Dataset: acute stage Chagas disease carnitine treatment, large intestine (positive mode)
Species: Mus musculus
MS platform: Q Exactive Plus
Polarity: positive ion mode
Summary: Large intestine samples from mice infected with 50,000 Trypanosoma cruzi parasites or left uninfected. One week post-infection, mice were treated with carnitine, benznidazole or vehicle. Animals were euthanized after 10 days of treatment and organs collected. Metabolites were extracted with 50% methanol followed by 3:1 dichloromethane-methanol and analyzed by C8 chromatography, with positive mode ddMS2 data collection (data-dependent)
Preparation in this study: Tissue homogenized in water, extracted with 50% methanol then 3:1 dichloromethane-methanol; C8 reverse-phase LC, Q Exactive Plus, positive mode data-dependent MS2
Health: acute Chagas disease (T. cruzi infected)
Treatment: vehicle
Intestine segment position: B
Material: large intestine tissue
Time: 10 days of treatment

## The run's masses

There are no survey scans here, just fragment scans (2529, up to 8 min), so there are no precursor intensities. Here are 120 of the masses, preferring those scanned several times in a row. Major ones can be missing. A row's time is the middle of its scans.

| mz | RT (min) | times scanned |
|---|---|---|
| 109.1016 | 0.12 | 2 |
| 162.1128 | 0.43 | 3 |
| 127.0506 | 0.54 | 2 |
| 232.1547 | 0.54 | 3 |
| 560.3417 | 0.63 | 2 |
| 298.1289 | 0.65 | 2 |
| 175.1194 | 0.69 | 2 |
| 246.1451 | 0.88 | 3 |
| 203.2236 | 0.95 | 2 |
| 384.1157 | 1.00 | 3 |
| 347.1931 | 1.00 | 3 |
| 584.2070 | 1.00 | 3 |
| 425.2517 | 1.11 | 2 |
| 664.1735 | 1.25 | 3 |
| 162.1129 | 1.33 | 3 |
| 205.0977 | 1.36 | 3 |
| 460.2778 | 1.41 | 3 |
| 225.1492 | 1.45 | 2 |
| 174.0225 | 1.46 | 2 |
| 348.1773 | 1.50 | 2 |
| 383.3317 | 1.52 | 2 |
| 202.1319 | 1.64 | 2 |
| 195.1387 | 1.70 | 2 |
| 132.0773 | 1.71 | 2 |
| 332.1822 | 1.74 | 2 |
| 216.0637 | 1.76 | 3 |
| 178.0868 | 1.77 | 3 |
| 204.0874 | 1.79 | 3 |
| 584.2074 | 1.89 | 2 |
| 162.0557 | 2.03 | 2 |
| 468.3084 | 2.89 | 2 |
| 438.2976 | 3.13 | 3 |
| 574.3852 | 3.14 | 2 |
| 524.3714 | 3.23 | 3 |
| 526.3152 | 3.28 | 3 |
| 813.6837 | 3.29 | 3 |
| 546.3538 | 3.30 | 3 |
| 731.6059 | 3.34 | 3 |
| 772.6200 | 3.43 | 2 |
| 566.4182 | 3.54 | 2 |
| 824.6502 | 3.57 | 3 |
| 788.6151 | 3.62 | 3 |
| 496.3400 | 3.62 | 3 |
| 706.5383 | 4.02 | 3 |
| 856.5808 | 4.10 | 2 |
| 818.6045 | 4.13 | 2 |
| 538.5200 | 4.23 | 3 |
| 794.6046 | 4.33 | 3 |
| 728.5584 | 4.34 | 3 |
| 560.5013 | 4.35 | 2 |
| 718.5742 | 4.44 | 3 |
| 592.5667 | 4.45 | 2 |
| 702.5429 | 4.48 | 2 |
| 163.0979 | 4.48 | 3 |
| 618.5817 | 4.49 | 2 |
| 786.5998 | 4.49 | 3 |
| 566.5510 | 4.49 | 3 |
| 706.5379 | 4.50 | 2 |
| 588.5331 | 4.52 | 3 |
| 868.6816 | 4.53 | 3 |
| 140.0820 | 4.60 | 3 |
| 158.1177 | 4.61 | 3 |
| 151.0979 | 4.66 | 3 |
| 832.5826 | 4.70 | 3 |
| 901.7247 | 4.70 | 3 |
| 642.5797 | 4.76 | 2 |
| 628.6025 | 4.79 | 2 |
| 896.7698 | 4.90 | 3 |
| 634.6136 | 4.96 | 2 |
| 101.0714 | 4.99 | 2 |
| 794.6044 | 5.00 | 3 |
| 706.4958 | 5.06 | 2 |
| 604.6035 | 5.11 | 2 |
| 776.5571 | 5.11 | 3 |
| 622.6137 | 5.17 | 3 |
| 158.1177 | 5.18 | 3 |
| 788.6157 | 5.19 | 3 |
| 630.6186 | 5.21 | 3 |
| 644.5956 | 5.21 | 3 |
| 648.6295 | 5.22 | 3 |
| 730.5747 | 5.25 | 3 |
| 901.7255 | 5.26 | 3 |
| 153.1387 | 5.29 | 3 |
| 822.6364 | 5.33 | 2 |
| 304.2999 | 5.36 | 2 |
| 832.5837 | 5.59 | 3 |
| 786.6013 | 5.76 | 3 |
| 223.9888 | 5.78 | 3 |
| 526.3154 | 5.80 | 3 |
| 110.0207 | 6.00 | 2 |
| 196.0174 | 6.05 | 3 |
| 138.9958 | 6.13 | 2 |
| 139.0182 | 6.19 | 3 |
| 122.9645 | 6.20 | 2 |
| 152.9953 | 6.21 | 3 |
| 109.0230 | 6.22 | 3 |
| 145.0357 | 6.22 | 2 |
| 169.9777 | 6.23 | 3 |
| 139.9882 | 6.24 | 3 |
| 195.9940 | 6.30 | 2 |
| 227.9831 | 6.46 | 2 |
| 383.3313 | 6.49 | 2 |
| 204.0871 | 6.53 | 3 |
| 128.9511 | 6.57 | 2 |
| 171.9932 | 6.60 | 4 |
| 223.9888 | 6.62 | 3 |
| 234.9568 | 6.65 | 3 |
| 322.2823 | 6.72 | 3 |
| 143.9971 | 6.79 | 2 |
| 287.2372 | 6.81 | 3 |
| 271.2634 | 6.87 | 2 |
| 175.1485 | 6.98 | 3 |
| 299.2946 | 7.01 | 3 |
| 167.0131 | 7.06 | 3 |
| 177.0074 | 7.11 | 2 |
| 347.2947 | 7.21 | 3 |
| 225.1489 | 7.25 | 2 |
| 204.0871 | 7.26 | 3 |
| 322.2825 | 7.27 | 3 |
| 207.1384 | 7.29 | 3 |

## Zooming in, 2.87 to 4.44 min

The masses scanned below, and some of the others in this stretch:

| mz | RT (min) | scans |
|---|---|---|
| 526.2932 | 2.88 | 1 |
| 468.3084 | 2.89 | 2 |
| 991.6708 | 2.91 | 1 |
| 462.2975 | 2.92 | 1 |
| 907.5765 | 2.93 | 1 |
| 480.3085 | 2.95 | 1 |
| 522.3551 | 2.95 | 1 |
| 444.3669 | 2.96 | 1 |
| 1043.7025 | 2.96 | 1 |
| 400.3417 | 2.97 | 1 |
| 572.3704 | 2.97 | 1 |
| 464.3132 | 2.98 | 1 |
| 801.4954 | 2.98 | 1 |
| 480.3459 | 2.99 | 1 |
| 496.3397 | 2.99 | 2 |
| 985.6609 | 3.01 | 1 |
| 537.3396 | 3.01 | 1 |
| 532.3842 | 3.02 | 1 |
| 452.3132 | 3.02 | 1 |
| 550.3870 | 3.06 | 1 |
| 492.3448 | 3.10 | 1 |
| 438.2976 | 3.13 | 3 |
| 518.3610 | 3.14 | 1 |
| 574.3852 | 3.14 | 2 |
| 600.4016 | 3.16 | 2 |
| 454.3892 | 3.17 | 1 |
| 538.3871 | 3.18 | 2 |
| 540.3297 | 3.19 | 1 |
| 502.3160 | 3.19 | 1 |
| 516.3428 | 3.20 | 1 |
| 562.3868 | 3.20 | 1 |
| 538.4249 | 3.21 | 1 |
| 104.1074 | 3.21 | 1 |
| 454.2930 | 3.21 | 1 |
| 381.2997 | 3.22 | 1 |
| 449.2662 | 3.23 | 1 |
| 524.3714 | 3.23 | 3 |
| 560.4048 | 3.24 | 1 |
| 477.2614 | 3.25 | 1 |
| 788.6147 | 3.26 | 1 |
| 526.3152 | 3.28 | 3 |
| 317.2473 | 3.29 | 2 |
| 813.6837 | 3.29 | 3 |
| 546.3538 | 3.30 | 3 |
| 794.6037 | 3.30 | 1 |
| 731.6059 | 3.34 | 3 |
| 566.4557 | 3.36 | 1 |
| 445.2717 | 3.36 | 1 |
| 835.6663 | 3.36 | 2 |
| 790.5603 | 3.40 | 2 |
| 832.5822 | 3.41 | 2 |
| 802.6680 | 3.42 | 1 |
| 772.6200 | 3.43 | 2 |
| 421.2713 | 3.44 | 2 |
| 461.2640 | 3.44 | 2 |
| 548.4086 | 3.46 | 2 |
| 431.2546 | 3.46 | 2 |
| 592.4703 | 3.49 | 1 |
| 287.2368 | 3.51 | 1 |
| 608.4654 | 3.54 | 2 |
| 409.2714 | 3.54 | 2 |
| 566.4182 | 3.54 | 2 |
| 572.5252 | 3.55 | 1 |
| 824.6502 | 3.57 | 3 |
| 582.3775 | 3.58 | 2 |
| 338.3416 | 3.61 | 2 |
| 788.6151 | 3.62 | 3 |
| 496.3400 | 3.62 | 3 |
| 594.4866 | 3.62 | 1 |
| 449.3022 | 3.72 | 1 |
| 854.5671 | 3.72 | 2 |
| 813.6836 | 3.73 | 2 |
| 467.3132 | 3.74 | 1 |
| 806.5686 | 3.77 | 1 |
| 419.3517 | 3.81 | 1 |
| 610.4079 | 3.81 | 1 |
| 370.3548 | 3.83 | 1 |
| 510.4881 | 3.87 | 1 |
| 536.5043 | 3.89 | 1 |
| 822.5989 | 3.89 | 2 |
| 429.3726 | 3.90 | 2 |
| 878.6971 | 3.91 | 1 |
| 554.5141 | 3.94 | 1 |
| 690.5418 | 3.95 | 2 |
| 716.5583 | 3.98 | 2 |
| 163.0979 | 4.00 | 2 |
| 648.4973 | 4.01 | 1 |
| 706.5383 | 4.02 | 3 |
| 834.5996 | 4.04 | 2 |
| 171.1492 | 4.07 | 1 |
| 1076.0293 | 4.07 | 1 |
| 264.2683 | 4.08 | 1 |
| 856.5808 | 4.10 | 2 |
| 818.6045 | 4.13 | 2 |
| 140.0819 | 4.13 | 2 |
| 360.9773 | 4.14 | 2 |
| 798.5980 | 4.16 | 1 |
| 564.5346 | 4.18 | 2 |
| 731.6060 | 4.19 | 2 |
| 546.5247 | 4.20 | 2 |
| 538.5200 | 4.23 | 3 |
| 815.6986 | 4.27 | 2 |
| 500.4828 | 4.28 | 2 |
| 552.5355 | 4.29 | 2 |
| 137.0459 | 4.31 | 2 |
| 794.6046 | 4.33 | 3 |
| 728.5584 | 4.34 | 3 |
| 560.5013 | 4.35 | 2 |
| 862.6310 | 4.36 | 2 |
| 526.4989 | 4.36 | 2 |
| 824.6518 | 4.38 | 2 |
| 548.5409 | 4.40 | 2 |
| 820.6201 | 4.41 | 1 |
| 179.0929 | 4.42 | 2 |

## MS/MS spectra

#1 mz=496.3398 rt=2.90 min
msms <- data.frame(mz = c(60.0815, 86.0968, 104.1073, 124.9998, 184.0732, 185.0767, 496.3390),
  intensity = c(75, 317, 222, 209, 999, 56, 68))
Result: LPC 16:0, C24H50NO7P, [M+H]+; lysophosphatidylcholine by its class-specific fragments.
Fragment ions:
m/z 496.3390 C24H51NO7P+ (precursor)
m/z 184.0732 C5H15NO4P+
m/z 124.9998 C2H6O4P+
m/z 104.1073 C5H14NO+
m/z 86.0968 C5H12N+
m/z 60.0815 C3H10N+

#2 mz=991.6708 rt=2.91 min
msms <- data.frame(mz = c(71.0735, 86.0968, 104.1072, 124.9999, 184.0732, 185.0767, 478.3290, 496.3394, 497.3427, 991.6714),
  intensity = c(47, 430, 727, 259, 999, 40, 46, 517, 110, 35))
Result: Comes out with scan 1, and the two masses fit one molecule, C24H50NO7P, as [M+H]+ there and [2M+H]+ here. The ion is then C48H101N2O14P2+.
Fragment ions:
m/z 991.6714 C48H101N2O14P2+ (precursor)
m/z 478.3290 C24H49NO6P+
m/z 184.0732 C5H15NO4P+
m/z 124.9999 C2H6O4P+
m/z 104.1072 C5H14NO+
m/z 86.0968 C5H12N+

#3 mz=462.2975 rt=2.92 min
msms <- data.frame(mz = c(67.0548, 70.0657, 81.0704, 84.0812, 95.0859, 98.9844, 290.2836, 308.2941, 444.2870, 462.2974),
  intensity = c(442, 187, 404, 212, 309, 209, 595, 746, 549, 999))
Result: Ion formula C23H45NO6P+; adduct and structure open. (p = 0.96). Likely class: Glycerophospholipids.
Fragment ions:
m/z 462.2974 C23H45NO6P+ (precursor)
m/z 444.2870 C23H43NO5P+
m/z 308.2941 C20H38NO+
m/z 290.2836 C20H36N+
m/z 98.9844 H4O4P+
m/z 95.0859 C7H11+
m/z 84.0812 C5H10N+
m/z 81.0704 C6H9+
m/z 70.0657 C4H8N+
m/z 67.0548 C5H7+

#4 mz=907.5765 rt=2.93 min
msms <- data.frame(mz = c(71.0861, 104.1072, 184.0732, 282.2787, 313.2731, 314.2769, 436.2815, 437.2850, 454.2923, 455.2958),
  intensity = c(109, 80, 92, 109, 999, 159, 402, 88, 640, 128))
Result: Ion formula C42H89N2O14P2+; adduct and structure open. (p = 0.99). Likely class: Glycerophospholipids.
Fragment ions:
m/z 436.2815 C21H43NO6P+
m/z 313.2731 C19H37O3+
m/z 282.2787 C18H36NO+
m/z 184.0732 C5H15NO4P+
m/z 104.1072 C5H14NO+
m/z 71.0861 C5H11+

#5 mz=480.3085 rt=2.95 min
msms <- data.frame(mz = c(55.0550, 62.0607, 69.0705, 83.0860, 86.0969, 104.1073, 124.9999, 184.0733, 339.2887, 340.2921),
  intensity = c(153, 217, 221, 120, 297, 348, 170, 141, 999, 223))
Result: Ion formula C23H47NO7P+; adduct and structure open. (p = 1.00). Likely class: Glycerophospholipids.
Fragment ions:
m/z 339.2887 C21H39O3+
m/z 184.0733 C5H15NO4P+
m/z 124.9999 C2H6O4P+
m/z 104.1073 C5H14NO+
m/z 86.0969 C5H12N+
m/z 83.0860 C6H11+
m/z 69.0705 C5H9+
m/z 62.0607 C2H8NO+
m/z 55.0550 C4H7+

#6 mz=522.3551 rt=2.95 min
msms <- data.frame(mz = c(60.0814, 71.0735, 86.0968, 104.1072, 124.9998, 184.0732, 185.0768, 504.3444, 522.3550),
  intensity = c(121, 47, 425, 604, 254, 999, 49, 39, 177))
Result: Lipid: LPC 18:1 (C26H52NO7P, [M+H]+).
Fragment ions:
m/z 522.3550 C26H53NO7P+ (precursor)
m/z 184.0732 C5H15NO4P+
m/z 124.9998 C2H6O4P+
m/z 104.1072 C5H14NO+
m/z 86.0968 C5H12N+
m/z 60.0814 C3H10N+

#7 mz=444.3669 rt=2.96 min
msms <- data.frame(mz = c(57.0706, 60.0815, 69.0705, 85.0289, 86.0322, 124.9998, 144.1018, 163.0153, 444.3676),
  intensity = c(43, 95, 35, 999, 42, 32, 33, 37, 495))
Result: CAR 18:0;O, C25H49NO5, [M+H]+; acylcarnitine by its class-specific fragments.
Fragment ions:
m/z 444.3676 C25H50NO5+ (precursor)
m/z 85.0289 C4H5O2+
m/z 60.0815 C3H10N+
m/z 57.0706 C4H9+

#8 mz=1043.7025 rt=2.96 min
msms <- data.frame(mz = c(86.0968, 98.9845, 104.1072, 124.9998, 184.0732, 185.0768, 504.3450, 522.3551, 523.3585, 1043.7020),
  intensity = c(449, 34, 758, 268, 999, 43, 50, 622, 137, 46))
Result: Comes out with scan 6, and together they fit one molecule, C26H52NO7P, as [M+H]+ there and [2M+H]+ here. So this ion is probably C52H105N2O14P2+.
Fragment ions:
m/z 1043.7020 C52H105N2O14P2+ (precursor)
m/z 504.3450 C26H51NO6P+
m/z 184.0732 C5H15NO4P+
m/z 124.9998 C2H6O4P+
m/z 104.1072 C5H14NO+
m/z 86.0968 C5H12N+

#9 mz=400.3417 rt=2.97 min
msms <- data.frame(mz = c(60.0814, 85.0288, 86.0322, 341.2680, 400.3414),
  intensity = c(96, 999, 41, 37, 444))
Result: Ion formula C23H46NO4+; adduct and structure open. (p = 1.00). Likely class: Fatty Acyls.
Fragment ions:
m/z 400.3414 C23H46NO4+ (precursor)
m/z 85.0288 C4H5O2+
m/z 60.0814 C3H10N+

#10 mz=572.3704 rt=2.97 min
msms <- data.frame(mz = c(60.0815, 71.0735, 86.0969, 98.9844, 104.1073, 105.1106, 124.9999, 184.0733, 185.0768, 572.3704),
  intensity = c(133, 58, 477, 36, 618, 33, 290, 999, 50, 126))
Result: Ion formula C28H56NNaO7P+; adduct and structure open. This ion alone may not settle the call. (p = 0.97).
Fragment ions:
m/z 572.3704 C28H56NNaO7P+ (precursor)
m/z 104.1073 C5H14NO+
m/z 86.0969 C5H12N+
m/z 60.0815 C3H10N+

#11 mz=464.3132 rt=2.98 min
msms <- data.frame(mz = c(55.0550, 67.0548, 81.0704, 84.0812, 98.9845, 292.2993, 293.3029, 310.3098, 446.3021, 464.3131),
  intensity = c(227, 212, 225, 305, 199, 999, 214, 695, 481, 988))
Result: Ion formula C23H47NO6P+; adduct and structure open. (p = 1.00).
Fragment ions:
m/z 464.3131 C23H47NO6P+ (precursor)
m/z 446.3021 C23H45NO5P+
m/z 310.3098 C20H40NO+
m/z 292.2993 C20H38N+
m/z 98.9845 H4O4P+
m/z 84.0812 C5H10N+
m/z 81.0704 C6H9+
m/z 67.0548 C5H7+
m/z 55.0550 C4H7+

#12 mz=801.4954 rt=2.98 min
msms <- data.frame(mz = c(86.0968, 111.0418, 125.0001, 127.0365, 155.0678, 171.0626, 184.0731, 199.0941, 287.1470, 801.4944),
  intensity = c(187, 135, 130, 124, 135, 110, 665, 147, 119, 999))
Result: Low-mass fragments fit 86.0968 C5H12N+.

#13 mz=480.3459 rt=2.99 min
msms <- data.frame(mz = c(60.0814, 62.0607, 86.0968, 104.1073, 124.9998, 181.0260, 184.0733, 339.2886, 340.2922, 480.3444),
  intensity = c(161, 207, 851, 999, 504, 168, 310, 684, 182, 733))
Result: C24H50NO6P, [M+H]+: LPC O-16:1 or an isomer (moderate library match). Belongs to ether lysophosphatidylcholine.
Fragment ions:
m/z 480.3444 C24H51NO6P+ (precursor)
m/z 339.2886 C21H39O3+
m/z 184.0733 C5H15NO4P+
m/z 181.0260 C5H10O5P+
m/z 124.9998 C2H6O4P+
m/z 104.1073 C5H14NO+
m/z 86.0968 C5H12N+
m/z 60.0814 C3H10N+

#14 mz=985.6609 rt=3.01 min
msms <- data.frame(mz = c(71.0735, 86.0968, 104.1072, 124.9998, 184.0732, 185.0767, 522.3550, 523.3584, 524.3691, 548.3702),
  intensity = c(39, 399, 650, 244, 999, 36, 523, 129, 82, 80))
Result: Low-mass fragments fit 104.1072 C5H14NO+, 86.0968 C5H12N+. Possible markers: 104.1072 (choline).

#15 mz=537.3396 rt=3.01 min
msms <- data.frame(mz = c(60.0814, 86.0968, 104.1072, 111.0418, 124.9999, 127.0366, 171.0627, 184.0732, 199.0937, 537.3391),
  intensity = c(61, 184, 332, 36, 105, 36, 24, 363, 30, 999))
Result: Low-mass fragments fit 104.1072 C5H14NO+, 86.0968 C5H12N+, 60.0814 C3H10N+. Possible markers: 104.1072 (choline).

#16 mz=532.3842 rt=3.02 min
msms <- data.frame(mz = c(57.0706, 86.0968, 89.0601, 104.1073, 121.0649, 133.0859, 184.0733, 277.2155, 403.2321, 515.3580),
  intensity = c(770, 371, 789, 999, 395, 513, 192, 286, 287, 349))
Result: Best ion formula, uncertain: C28H54NO8+. (p = 0.87).
Fragment ions:
m/z 515.3580 C28H51O8+
m/z 403.2321 C20H35O8+
m/z 121.0649 C8H9O+
m/z 57.0706 C4H9+

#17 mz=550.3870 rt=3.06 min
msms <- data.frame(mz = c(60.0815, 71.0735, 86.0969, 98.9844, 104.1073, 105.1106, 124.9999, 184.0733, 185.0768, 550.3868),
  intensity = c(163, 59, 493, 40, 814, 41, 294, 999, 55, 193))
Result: [M+H]+ of LPC 20:1, C28H56NO7P (rule-based lipid annotation).
Fragment ions:
m/z 550.3868 C28H57NO7P+ (precursor)
m/z 184.0733 C5H15NO4P+
m/z 124.9999 C2H6O4P+
m/z 104.1073 C5H14NO+
m/z 86.0969 C5H12N+
m/z 60.0815 C3H10N+

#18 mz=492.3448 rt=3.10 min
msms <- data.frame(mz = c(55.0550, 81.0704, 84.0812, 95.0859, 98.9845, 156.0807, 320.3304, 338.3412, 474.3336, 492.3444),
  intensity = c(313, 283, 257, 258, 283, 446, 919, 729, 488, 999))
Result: Probably LPE O-20:2, C25H50NO6P, as [M+H]+. (p = 0.89).
Fragment ions:
m/z 492.3444 C25H51NO6P+ (precursor)
m/z 474.3336 C25H49NO5P+
m/z 338.3412 C22H44NO+
m/z 320.3304 C22H42N+
m/z 156.0807 C11H10N+
m/z 98.9845 H4O4P+
m/z 95.0859 C7H11+
m/z 84.0812 C5H10N+
m/z 81.0704 C6H9+
m/z 55.0550 C4H7+

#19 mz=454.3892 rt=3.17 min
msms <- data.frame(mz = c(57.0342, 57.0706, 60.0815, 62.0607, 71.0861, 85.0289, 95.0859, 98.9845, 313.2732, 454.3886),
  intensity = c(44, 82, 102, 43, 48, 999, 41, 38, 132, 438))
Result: CAR 20:1, C27H51NO4, [M+H]+; acylcarnitine by its class-specific fragments.
Fragment ions:
m/z 454.3886 C27H52NO4+ (precursor)
m/z 313.2732 C19H37O3+
m/z 95.0859 C7H11+
m/z 85.0289 C4H5O2+
m/z 71.0861 C5H11+
m/z 62.0607 C2H8NO+
m/z 60.0815 C3H10N+
m/z 57.0706 C4H9+
m/z 57.0342 C3H5O+

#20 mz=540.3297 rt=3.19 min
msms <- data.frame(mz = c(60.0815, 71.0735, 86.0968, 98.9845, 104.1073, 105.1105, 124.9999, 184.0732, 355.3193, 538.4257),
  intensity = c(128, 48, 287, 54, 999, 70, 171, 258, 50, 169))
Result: A weak lead: LPS 19:0, C25H50NO9P, [M+H]+. (p = 0.55).
Fragment ions:
m/z 184.0732 C5H15NO4P+
m/z 124.9999 C2H6O4P+
m/z 104.1073 C5H14NO+
m/z 98.9845 H4O4P+
m/z 86.0968 C5H12N+
m/z 60.0815 C3H10N+

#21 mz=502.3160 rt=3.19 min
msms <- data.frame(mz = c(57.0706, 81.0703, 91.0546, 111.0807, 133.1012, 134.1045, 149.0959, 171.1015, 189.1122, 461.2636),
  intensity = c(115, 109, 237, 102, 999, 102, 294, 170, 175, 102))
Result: [M+NH4]+ of C29H40O6, probably CCCc1ccc(C2OC(C(O)CO)C3OC(c4ccc(CCC)cc4)OC(CCC)C3O2)cc1. (p = 0.80). Likely class: Benzene and substituted derivatives.
Ranked candidates for C29H40O6 [M+NH4]+:
CCCc1ccc(C2OC(C(O)CO)C3OC(c4ccc(CCC)cc4)OC(CCC)C3O2)cc1: 0.80
something else: 0.20
Fragment ions:
m/z 189.1122 C9H17O4+
m/z 171.1015 C9H15O3+
m/z 149.0959 C10H13O+
m/z 133.1012 C10H13+
m/z 111.0807 C7H11O+
m/z 91.0546 C7H7+ benzyl/tropylium
m/z 81.0703 C6H9+
m/z 57.0706 C4H9+

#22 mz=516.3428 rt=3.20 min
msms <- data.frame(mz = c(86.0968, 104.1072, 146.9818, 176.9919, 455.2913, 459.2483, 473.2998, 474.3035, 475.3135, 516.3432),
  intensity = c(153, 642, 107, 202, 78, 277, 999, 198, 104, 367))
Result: Probably LPC O-17:1, C25H52NO6P, as [M+Na]+. (p = 0.87).
Fragment ions:
m/z 516.3432 C25H52NNaO6P+ (precursor)
m/z 473.2998 C23H47NaO6P+
m/z 455.2913 C23H45NaO5P+
m/z 176.9919 C3H7NaO5P+
m/z 146.9818 C2H5NaO4P+
m/z 104.1072 C5H14NO+
m/z 86.0968 C5H12N+

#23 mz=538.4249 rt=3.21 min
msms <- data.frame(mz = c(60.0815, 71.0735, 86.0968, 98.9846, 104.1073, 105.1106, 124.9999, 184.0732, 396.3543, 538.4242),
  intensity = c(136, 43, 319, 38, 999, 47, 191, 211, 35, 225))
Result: Likely formula C28H60NO6P ([M+H]+, ion C28H61NO6P+). (p = 0.88). Likely class: Glycerophospholipids.
Fragment ions:
m/z 538.4242 C28H61NO6P+ (precursor)
m/z 184.0732 C5H15NO4P+
m/z 124.9999 C2H6O4P+
m/z 104.1073 C5H14NO+
m/z 86.0968 C5H12N+
m/z 60.0815 C3H10N+

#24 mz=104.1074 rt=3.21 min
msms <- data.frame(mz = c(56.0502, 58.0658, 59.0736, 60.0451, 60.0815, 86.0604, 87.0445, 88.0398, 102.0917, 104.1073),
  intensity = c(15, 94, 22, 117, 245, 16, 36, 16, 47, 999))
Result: Best ion formula, uncertain: C5H14NO+. Possibly formed in the source. (p = 0.83).
Fragment ions:
m/z 104.1073 C5H14NO+ (precursor)
m/z 60.0815 C3H10N+
m/z 60.0451 C2H6NO+
m/z 58.0658 C3H8N+
m/z 56.0502 C3H6N+

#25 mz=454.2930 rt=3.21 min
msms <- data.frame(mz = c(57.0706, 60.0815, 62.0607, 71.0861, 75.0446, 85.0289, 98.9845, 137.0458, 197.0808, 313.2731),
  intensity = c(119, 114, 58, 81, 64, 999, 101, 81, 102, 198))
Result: Probably LPE 16:0, C21H44NO7P, as [M+H]+. (p = 0.89).
Fragment ions:
m/z 313.2731 C19H37O3+
m/z 197.0808 C10H13O4+
m/z 98.9845 H4O4P+
m/z 85.0289 C4H5O2+
m/z 75.0446 C3H7O2+
m/z 71.0861 C5H11+
m/z 62.0607 C2H8NO+
m/z 60.0815 C3H10N+
m/z 57.0706 C4H9+

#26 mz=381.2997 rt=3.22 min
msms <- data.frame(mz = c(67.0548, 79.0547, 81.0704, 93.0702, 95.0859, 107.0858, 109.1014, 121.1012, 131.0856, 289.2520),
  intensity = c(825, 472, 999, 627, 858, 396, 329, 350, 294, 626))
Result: Likely formula C23H40O4 ([M+H]+, ion C23H41O4+). (p = 0.97). Likely class: Glycerolipids.
Fragment ions:
m/z 289.2520 C20H33O+
m/z 131.0856 C10H11+
m/z 121.1012 C9H13+
m/z 109.1014 C8H13+
m/z 107.0858 C8H11+
m/z 95.0859 C7H11+
m/z 93.0702 C7H9+
m/z 81.0704 C6H9+
m/z 79.0547 C6H7+
m/z 67.0548 C5H7+

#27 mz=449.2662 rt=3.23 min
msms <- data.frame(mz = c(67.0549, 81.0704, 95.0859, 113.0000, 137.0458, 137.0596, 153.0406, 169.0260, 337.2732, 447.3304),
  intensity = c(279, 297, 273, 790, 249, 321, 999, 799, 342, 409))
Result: Best ion formula, uncertain: C22H42O7P+. (p = 0.66).
Fragment ions:
m/z 337.2732 C21H37O3+
m/z 169.0260 C4H10O5P+
m/z 137.0596 C8H9O2+
m/z 113.0000 CH6O4P+
m/z 95.0859 C7H11+
m/z 81.0704 C6H9+
m/z 67.0549 C5H7+

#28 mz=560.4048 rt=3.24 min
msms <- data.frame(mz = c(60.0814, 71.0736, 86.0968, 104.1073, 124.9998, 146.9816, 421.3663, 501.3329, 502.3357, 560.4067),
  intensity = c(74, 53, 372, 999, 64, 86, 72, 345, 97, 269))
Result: Comes out with scan 23, and the two masses fit one molecule, C28H60NO6P, as [M+H]+ there and [M+Na]+ here. Probably LPC O-20:0, C28H60NO6P, as [M+Na]+. (p = 0.76).
Fragment ions:
m/z 560.4067 C28H60NNaO6P+ (precursor)
m/z 501.3329 C25H51NaO6P+
m/z 421.3663 C25H50NaO3+
m/z 146.9816 C2H5NaO4P+
m/z 104.1073 C5H14NO+
m/z 86.0968 C5H12N+
m/z 60.0814 C3H10N+

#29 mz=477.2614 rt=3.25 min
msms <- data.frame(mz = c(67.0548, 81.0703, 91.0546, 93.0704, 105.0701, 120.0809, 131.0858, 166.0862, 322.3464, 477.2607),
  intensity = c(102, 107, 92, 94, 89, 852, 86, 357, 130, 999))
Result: Low-mass fragments fit 131.0858 C10H11+, 120.0809 C8H10N+, 105.0701 C8H9+, 93.0704 C7H9+, 91.0546 C7H7+, 81.0703 C6H9+, 67.0548 C5H7+. Possible markers: 120.0809 (phenylalanine immonium).

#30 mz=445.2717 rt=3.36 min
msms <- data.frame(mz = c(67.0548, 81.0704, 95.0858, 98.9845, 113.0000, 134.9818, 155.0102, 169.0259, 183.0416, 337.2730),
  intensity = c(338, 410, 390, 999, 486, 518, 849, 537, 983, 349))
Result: Best ion formula, uncertain: C23H42O6P+. This ion alone may not settle the call. (p = 0.74).
Fragment ions:
m/z 337.2730 C21H37O3+
m/z 183.0416 C5H12O5P+
m/z 169.0259 C4H10O5P+
m/z 155.0102 C3H8O5P+
m/z 113.0000 CH6O4P+
m/z 98.9845 H4O4P+
m/z 95.0858 C7H11+
m/z 81.0704 C6H9+
m/z 67.0548 C5H7+

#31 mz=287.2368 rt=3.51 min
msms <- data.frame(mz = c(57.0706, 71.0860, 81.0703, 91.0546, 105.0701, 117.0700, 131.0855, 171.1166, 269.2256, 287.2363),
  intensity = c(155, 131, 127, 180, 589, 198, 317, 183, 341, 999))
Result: Likely formula C20H32O2 ([M+H-H2O]+, ion C20H31O+). (p = 0.85).
Fragment ions:
m/z 287.2363 C20H31O+ (precursor)
m/z 171.1166 C13H15+
m/z 131.0855 C10H11+
m/z 117.0700 C9H9+
m/z 105.0701 C8H9+
m/z 91.0546 C7H7+
m/z 81.0703 C6H9+
m/z 71.0860 C5H11+
m/z 57.0706 C4H9+

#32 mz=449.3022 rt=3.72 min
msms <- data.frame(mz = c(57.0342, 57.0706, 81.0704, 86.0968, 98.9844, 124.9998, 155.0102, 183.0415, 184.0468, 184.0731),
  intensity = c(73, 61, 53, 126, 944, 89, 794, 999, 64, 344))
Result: Low-mass fragments fit 86.0968 C5H12N+, 81.0704 C6H9+, 57.0706 C4H9+, 57.0342 C3H5O+.

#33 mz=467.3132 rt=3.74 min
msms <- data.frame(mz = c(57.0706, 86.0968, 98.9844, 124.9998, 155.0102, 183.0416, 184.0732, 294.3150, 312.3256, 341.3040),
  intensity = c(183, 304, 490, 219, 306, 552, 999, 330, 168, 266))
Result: Low-mass fragments fit 86.0968 C5H12N+, 57.0706 C4H9+.

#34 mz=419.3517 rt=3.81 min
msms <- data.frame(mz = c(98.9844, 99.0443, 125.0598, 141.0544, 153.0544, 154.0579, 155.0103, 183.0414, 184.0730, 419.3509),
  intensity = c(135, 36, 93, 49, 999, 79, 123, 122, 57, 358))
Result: Best ion formula, uncertain: C27H47O3+. (p = 0.67). Likely class: Prenol lipids.
Fragment ions:
m/z 419.3509 C27H47O3+ (precursor)
m/z 153.0544 C8H9O3+
m/z 141.0544 C7H9O3+
m/z 125.0598 C7H9O2+

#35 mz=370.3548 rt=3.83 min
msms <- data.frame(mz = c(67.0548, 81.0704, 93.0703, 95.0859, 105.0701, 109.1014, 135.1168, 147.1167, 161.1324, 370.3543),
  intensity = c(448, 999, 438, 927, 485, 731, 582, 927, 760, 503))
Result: Ion formula C27H45+; adduct and structure open. (p = 0.98) Likely class: Steroids and steroid derivatives. The selected precursor is its M+1 isotope peak.

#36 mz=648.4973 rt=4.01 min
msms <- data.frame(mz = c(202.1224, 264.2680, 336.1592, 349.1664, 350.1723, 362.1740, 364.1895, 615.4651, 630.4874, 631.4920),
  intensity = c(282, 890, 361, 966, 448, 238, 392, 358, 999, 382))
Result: Best ion formula, uncertain: C42H66NO4+. (p = 0.57).
Fragment ions:
m/z 630.4874 C42H64NO3+
m/z 615.4651 C41H61NO3+•
m/z 336.1592 C21H22NO3+
m/z 264.2680 C18H34N+
m/z 202.1224 C13H16NO+

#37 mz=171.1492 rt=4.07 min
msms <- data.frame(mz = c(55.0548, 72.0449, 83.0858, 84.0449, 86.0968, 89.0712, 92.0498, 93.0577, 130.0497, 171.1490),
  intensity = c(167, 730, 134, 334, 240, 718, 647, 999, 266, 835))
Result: Likely formula C9H18N2O ([M+H]+, ion C9H19N2O+). (p = 0.89).
Ranked candidates for C9H18N2O [M+H]+:
3-Cyclohexyl-1,1-dimethylurea, CN(C)C(=O)NC1CCCCC1: 0.32
something else: 0.68
Fragment ions:
m/z 171.1490 C9H19N2O+ (precursor)
m/z 93.0577 C6H7N+•
m/z 92.0498 C6H6N+
m/z 89.0712 C3H9N2O+
m/z 86.0968 C5H12N+
m/z 84.0449 C4H6NO+
m/z 83.0858 C6H11+
m/z 72.0449 C3H6NO+
m/z 55.0548 C4H7+

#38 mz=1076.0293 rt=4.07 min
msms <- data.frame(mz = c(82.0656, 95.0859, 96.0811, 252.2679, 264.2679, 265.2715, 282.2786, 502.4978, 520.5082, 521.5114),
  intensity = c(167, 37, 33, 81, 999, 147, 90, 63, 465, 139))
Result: Ion formula C68H135N2O6+; adduct and structure open.

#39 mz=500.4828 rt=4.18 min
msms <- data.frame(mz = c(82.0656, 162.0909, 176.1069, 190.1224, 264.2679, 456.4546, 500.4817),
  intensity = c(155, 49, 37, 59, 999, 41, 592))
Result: Ion formula C34H62NO+; adduct and structure open.

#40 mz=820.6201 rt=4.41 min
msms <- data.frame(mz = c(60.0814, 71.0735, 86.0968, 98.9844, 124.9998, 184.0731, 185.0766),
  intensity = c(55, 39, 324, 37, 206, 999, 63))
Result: Probably PC O-40:6, C48H86NO7P, as [M+H]+. (p = 0.75).
Fragment ions:
m/z 184.0731 C5H15NO4P+
m/z 124.9998 C2H6O4P+
m/z 86.0968 C5H12N+
m/z 60.0814 C3H10N+

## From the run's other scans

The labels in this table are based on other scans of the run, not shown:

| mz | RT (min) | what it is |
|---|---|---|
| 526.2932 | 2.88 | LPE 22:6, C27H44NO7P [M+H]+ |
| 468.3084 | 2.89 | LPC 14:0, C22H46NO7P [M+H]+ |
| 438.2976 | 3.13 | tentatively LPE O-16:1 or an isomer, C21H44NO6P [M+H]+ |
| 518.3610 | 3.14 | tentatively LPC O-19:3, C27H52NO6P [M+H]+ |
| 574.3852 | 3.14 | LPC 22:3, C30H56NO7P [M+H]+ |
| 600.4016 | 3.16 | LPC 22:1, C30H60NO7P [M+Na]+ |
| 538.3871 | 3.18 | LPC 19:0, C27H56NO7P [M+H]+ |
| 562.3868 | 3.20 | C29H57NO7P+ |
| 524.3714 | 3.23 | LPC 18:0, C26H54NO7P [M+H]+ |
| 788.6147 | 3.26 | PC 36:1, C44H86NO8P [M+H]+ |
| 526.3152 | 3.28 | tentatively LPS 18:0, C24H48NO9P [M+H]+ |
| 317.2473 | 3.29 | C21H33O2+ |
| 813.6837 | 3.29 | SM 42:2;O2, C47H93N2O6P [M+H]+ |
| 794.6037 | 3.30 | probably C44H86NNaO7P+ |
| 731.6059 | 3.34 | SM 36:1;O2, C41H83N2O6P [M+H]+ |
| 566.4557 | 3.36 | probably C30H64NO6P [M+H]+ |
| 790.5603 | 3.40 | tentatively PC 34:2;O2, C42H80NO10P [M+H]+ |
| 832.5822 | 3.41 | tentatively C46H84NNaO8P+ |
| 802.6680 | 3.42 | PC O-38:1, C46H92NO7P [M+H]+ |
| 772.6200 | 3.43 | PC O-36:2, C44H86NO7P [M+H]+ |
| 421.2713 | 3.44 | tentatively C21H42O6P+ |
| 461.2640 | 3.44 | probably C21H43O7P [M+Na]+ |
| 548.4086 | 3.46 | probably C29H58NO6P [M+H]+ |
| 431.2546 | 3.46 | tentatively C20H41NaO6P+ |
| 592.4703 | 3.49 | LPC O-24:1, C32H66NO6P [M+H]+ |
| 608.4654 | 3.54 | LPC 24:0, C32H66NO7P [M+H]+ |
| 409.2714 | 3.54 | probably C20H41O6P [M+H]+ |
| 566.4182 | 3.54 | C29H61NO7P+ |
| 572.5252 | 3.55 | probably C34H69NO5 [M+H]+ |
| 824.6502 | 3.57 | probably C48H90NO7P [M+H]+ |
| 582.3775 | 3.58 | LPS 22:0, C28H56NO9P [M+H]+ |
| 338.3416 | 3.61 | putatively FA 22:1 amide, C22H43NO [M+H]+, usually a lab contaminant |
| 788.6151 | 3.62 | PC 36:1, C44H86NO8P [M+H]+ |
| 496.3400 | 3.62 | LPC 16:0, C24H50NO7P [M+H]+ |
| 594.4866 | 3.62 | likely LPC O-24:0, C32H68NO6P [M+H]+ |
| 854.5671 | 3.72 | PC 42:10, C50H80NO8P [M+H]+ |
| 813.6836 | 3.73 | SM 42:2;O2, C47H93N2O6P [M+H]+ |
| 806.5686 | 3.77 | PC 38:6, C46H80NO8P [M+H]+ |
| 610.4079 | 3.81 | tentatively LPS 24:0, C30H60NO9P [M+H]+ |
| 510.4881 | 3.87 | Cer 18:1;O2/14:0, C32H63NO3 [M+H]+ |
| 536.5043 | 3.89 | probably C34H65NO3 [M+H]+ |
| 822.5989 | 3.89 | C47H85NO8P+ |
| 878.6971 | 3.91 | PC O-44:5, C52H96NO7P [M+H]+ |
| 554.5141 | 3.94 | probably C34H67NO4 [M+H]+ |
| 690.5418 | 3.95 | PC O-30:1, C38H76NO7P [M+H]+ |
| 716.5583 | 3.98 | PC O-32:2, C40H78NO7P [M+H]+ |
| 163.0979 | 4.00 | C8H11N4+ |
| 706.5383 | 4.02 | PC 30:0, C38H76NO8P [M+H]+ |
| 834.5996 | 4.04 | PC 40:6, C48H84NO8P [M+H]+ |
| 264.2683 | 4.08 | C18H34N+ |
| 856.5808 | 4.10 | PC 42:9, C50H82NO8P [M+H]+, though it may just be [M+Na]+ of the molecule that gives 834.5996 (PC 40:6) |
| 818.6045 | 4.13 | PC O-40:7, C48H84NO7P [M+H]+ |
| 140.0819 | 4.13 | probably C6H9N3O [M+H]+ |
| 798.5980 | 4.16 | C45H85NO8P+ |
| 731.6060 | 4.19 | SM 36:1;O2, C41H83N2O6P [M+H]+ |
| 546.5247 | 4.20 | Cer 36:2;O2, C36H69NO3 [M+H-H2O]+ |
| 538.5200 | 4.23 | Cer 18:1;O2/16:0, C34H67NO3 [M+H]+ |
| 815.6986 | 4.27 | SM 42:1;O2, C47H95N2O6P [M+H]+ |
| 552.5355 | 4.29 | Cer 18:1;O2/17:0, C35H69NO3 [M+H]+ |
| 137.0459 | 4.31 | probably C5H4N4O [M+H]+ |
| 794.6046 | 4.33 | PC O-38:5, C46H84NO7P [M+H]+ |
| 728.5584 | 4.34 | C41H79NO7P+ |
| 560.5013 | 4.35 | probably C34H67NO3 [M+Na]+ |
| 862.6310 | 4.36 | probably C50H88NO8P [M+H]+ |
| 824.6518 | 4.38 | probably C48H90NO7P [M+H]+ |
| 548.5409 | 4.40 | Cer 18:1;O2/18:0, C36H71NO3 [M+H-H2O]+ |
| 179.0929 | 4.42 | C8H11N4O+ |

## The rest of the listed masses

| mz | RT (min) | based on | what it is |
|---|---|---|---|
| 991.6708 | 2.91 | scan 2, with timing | probably [2M+H]+ of the molecule that gives 496.3397 (LPC 16:0) |
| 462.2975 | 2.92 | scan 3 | C23H45NO6P+ |
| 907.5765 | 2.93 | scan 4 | C42H89N2O14P2+ |
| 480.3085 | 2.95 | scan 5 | C23H47NO7P+ |
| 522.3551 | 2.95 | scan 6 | LPC 18:1, C26H52NO7P [M+H]+ |
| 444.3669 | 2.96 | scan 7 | CAR 18:0;O, C25H49NO5 [M+H]+ |
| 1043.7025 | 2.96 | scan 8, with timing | probably [2M+H]+ of the molecule that gives 522.3551 (LPC 18:1) |
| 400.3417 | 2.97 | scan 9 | C23H46NO4+ |
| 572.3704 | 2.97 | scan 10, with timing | probably [M+Na]+ of the molecule that gives 550.3870 (LPC 20:1) |
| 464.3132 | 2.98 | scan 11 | C23H47NO6P+ |
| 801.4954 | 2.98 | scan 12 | not assigned |
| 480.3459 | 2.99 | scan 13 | tentatively LPC O-16:1 or an isomer, C24H50NO6P [M+H]+ |
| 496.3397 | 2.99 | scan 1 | LPC 16:0, C24H50NO7P [M+H]+ |
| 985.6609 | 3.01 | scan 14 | not assigned |
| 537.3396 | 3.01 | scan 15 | not assigned |
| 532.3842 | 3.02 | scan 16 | tentatively C28H54NO8+ |
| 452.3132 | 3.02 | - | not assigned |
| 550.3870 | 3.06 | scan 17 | LPC 20:1, C28H56NO7P [M+H]+ |
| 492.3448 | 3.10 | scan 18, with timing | likely LPE O-20:2, C25H50NO6P [M+H]+, though it may just be [M+K]+ of the molecule that gives 454.3892 (CAR 20:1) |
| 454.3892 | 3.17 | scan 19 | CAR 20:1, C27H51NO4 [M+H]+ |
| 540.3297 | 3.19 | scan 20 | tentatively LPS 19:0, C25H50NO9P [M+H]+ |
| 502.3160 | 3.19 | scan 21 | likely CCCc1ccc(C2OC(C(O)CO)C3OC(c4ccc(CCC)cc4)OC(CCC)C3O2)cc1, C29H40O6 [M+NH4]+ |
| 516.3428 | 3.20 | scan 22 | likely LPC O-17:1, C25H52NO6P [M+Na]+ |
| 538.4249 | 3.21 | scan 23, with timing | probably [M+H]+ of the molecule that gives 560.4048 (likely LPC O-20:0) |
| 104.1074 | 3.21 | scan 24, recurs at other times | tentatively C5H14NO+ (perhaps background, or a peak's tail) |
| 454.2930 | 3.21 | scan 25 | likely LPE 16:0, C21H44NO7P [M+H]+ |
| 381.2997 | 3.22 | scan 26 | probably C23H40O4 [M+H]+ |
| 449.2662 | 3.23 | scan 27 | tentatively C22H42O7P+ |
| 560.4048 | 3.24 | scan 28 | likely LPC O-20:0, C28H60NO6P [M+Na]+ |
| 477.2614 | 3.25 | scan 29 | not assigned |
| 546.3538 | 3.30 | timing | probably [M+Na]+ of the molecule that gives 524.3714 (LPC 18:0) |
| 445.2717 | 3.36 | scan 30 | tentatively C23H42O6P+ |
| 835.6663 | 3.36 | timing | probably [M+Na]+ of the molecule that gives 813.6837 (SM 42:2;O2) |
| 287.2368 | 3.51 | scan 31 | probably C20H32O2 [M+H-H2O]+ |
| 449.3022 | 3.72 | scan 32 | not assigned |
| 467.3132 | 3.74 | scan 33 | not assigned |
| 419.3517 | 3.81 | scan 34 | tentatively C27H47O3+ |
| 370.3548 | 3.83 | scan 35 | perhaps an isotope peak of C27H45+ |
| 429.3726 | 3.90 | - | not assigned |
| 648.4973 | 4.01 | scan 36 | tentatively C42H66NO4+ |
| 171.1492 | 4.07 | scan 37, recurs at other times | probably C9H18N2O [M+H]+ (perhaps background, or a peak's tail) |
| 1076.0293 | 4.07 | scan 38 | probably C68H135N2O6+ |
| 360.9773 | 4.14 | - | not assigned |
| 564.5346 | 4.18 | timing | probably [M+H]+ of the molecule that gives 546.5247 (Cer 36:2;O2) |
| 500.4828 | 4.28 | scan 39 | probably C34H62NO+ |
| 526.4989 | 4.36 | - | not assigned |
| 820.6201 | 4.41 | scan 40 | likely PC O-40:6, C48H86NO7P [M+H]+ |

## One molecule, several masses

- At 2.95 min, 2 masses probably come from one molecule, LPC 18:1 (C26H52NO7P): 522.3551 [M+H]+ and 1043.7025 [2M+H]+.
- At 2.99 min, 2 masses probably come from one molecule, LPC 16:0 (C24H50NO7P): 496.3397 [M+H]+ and 991.6708 [2M+H]+.
- At 3.06 min, 2 masses probably come from one molecule, LPC 20:1 (C28H56NO7P): 550.3870 [M+H]+ and 572.3704 [M+Na]+.
- At 3.23 min, 2 masses probably come from one molecule, LPC 18:0 (C26H54NO7P): 524.3714 [M+H]+ and 546.3538 [M+Na]+.
- At 3.24 min, 2 masses probably come from one molecule, likely LPC O-20:0 (C28H60NO6P): 560.4048 [M+Na]+ and 538.4249 [M+H]+.
- At 3.29 min, 2 masses probably come from one molecule, SM 42:2;O2 (C47H93N2O6P): 813.6837 [M+H]+ and 835.6663 [M+Na]+.
- At 4.20 min, 2 masses probably come from one molecule, Cer 36:2;O2 (C36H69NO3): 546.5247 [M+H-H2O]+ and 564.5346 [M+H]+.